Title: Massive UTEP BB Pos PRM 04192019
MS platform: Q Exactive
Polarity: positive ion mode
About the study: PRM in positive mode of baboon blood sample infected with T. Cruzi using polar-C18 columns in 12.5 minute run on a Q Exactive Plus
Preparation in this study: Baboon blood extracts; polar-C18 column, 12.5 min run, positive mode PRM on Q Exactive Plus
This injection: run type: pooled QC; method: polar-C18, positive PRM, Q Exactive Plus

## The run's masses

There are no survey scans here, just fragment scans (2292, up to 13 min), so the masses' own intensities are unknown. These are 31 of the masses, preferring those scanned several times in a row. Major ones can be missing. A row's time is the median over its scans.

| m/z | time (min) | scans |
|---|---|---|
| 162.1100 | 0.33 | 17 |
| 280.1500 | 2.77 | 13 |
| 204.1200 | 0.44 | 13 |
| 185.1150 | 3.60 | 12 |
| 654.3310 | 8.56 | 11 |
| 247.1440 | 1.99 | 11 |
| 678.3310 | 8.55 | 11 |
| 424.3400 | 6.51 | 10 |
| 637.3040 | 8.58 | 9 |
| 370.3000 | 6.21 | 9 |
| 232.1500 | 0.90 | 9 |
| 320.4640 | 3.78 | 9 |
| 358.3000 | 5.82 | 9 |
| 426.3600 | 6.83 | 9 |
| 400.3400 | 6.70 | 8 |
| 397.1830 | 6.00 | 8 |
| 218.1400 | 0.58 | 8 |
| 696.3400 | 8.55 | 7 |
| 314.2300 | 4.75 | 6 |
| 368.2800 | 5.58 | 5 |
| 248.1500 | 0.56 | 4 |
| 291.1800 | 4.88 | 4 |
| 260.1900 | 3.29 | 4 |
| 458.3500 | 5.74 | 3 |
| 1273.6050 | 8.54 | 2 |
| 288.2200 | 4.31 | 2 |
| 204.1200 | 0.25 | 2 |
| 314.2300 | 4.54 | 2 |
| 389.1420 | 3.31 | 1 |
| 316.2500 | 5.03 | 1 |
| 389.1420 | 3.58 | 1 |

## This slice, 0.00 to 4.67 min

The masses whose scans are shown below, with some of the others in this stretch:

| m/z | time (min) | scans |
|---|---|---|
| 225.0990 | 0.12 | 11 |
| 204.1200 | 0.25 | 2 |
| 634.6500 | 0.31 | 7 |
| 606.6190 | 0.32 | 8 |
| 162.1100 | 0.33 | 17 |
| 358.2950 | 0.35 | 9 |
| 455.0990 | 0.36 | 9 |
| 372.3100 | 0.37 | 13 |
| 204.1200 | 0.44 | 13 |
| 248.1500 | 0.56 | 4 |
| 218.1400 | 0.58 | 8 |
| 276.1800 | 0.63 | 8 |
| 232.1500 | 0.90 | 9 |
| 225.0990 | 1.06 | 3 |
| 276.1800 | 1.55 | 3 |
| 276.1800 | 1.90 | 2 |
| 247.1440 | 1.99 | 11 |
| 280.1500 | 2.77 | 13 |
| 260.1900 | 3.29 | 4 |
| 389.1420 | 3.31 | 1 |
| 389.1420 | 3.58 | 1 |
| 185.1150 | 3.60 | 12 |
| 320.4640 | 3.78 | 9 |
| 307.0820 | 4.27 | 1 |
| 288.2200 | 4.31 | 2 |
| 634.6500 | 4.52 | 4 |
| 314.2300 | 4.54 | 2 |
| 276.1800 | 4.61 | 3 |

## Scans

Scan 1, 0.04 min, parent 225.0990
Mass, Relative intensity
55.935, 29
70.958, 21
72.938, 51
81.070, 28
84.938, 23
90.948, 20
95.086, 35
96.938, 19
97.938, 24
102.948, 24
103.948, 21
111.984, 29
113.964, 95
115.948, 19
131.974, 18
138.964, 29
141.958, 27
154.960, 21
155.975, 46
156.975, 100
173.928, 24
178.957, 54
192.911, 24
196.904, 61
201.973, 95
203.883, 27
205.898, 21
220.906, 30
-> Likely inorganic or metal-containing ion.

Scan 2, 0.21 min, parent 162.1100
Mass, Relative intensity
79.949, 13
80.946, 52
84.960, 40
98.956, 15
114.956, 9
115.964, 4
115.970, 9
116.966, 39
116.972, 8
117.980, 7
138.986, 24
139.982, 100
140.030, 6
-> Likely inorganic or metal-containing ion.

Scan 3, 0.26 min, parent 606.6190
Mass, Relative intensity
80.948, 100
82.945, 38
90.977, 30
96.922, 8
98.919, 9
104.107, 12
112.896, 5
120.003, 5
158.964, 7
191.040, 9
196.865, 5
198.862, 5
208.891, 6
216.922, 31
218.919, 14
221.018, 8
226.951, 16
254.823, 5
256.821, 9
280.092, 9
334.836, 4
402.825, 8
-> Likely inorganic or metal-containing ion.

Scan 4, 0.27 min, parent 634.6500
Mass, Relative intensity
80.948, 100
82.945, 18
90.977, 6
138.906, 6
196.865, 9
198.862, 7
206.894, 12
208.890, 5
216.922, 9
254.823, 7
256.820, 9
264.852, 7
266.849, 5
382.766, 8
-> Likely inorganic or metal-containing ion.

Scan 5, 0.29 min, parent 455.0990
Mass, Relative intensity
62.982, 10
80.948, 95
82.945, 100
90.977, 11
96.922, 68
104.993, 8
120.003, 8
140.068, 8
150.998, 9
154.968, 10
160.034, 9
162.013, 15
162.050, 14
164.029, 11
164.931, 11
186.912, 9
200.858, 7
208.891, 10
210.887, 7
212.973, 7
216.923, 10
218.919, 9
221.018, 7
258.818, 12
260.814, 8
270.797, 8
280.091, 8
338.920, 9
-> Likely inorganic or metal-containing ion.

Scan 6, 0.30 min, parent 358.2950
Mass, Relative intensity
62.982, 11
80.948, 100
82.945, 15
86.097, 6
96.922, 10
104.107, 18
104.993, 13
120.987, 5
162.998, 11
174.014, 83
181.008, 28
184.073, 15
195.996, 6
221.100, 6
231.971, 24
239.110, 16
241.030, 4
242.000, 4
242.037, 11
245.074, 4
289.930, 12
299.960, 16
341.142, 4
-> Low-mass fragments fit 104.107 C5H14NO+, 86.097 C5H12N+. Often a marker: 104.107 (choline); isomers are possible.

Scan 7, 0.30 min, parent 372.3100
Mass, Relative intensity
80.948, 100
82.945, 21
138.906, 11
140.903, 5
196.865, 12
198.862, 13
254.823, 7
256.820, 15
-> Best ion formula, uncertain: C21H42NO4+. This scan alone may not settle the call. Some main peaks are unassigned, so the spectrum may be mixed.

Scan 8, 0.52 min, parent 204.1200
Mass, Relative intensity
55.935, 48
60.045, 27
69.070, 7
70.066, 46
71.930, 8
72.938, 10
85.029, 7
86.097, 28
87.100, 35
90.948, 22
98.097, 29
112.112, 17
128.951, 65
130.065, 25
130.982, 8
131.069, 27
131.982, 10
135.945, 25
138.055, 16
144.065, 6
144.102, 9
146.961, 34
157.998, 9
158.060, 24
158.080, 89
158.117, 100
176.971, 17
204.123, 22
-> Likely inorganic or metal-containing ion. This scan alone may not settle the call.

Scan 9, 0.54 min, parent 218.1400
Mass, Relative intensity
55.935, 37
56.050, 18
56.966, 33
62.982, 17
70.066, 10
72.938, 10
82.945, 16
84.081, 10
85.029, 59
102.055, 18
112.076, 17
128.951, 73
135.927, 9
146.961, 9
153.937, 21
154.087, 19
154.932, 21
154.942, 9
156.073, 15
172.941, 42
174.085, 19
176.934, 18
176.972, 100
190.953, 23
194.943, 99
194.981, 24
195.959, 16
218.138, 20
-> The ion is C10H20NO4+. This scan alone may not settle the call. Some main peaks are unassigned, so the spectrum may be mixed.

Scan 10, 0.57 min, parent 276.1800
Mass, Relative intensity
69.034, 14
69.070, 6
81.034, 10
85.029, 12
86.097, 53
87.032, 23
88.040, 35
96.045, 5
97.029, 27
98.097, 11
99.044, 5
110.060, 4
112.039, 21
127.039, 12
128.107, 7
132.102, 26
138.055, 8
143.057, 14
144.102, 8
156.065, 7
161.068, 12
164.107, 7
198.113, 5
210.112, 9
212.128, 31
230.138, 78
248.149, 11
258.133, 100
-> Likely inorganic or metal-containing ion. This scan alone may not settle the call.

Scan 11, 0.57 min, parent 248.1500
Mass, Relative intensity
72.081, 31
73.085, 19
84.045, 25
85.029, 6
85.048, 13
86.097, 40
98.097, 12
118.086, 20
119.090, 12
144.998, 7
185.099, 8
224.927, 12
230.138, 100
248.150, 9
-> Best ion formula, uncertain: C11H22NO5+. This scan alone may not settle the call.
Peak assignments: 72.081: C4H10N+; 84.045: C4H6NO+; 85.029: C4H5O2+; 86.097: C5H12N+; 98.097: C6H12N+; 118.086: C5H12NO2+; 230.138: C11H20NO4+ (loss of H2O); 248.150: precursor

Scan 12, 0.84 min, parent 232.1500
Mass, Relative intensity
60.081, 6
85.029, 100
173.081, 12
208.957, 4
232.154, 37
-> Low-mass fragments fit 60.081 C3H10N+.

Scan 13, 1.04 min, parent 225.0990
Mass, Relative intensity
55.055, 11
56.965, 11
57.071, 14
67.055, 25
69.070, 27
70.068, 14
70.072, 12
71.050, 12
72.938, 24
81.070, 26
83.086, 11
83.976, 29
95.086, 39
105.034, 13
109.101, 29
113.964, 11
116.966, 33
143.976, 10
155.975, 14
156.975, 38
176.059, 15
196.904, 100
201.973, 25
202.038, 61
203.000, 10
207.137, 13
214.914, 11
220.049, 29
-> Low-mass fragments fit 95.086 C7H11+, 83.086 C6H11+, 81.070 C6H9+, 69.070 C5H9+, 67.055 C5H7+, 57.071 C4H9+, 55.055 C4H7+.

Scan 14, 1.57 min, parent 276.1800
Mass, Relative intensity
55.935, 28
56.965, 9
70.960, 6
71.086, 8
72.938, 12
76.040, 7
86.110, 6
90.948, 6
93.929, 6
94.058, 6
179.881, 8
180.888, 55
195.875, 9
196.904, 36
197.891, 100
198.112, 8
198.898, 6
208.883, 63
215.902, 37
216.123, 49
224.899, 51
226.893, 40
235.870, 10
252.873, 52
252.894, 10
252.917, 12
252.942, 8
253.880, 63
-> Likely inorganic or metal-containing ion. This scan alone may not settle the call.

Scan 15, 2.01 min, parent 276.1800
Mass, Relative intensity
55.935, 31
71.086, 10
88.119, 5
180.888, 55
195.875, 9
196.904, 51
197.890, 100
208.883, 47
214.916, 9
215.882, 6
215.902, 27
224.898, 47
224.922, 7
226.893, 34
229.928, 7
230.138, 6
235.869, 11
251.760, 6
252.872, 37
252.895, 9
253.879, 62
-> Likely inorganic or metal-containing ion.

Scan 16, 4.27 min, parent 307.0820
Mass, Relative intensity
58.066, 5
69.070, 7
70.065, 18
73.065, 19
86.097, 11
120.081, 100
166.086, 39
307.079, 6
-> Low-mass fragments fit 86.097 C5H12N+, 70.065 C4H8N+, 69.070 C5H9+, 58.066 C3H8N+. Often a marker: 70.065 (proline immonium); isomers are possible.

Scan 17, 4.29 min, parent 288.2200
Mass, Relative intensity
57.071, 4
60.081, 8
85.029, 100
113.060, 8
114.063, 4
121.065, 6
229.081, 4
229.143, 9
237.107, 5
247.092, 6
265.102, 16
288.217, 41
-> Best ion formula, uncertain: C15H30NO4+.
Peak assignments: 57.071: C4H9+; 60.081: C3H10N+; 85.029: C4H5O2+; 113.060: C6H9O2+; 121.065: C8H9O+; 229.143: C12H21O4+ (loss of C3H9N); 288.217: precursor

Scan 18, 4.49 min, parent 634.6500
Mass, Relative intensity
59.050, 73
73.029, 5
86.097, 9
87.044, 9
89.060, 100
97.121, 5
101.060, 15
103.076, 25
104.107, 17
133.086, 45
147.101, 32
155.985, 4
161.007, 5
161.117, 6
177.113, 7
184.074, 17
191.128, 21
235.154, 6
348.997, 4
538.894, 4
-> Low-mass fragments fit 104.107 C5H14NO+, 89.060 C4H9O2+, 87.044 C4H7O2+, 86.097 C5H12N+, 73.029 C3H5O2+, 59.050 C3H7O+. Often a marker: 104.107 (choline), 89.060 (polyethylene glycol unit); isomers are possible.

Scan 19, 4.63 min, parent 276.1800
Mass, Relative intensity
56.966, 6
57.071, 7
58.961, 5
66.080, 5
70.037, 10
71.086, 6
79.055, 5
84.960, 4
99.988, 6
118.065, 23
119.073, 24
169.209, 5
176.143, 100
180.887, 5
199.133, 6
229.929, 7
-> Best ion formula, uncertain: C13H26NO5+. This scan alone may not settle the call.
Peak assignments: 57.071: C4H9+; 71.086: C5H11+; 79.055: C6H7+; 118.065: C8H8N+; 176.143: C12H18N+; 199.133: C11H19O3+ (loss of C2H7NO2)

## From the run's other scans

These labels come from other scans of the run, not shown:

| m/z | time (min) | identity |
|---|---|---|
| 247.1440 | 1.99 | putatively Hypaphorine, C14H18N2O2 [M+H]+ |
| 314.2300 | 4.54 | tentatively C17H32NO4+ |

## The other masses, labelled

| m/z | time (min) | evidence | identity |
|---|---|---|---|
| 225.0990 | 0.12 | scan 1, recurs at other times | probably an inorganic or metal-containing ion (perhaps background, or a peak's tail) |
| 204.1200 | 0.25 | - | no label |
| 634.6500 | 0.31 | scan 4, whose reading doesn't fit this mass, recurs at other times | no label (perhaps background, or a peak's tail) |
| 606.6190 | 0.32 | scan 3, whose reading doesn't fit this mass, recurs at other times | no label (perhaps background, or a peak's tail) |
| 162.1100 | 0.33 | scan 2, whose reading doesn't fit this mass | no label |
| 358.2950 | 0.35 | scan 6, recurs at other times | no label (perhaps background, or a peak's tail) |
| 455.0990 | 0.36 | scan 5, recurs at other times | probably an inorganic or metal-containing ion (perhaps background, or a peak's tail) |
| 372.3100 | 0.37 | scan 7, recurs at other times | tentatively C21H42NO4+ (the spectrum may be mixed) (perhaps background, or a peak's tail) |
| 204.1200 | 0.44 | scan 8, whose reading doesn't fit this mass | no label |
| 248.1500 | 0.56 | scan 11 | tentatively C11H22NO5+ |
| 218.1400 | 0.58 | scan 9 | probably C10H20NO4+ (the spectrum may be mixed) |
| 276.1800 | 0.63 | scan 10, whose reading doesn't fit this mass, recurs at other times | no label (perhaps background, or a peak's tail) |
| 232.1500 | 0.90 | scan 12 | no label |
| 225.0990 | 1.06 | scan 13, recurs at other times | no label (perhaps background, or a peak's tail) |
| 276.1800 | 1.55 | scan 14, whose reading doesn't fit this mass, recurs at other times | no label (perhaps background, or a peak's tail) |
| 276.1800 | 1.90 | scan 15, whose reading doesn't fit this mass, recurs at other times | no label (perhaps background, or a peak's tail) |
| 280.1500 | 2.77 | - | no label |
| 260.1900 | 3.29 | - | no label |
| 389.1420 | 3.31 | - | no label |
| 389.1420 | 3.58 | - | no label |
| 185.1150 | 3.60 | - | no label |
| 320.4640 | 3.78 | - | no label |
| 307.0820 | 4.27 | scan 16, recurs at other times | no label (perhaps background, or a peak's tail) |
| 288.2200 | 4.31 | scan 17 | tentatively C15H30NO4+ |
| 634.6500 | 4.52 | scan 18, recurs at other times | no label (perhaps background, or a peak's tail) |
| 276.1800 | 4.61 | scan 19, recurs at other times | tentatively C13H26NO5+ (perhaps background, or a peak's tail) |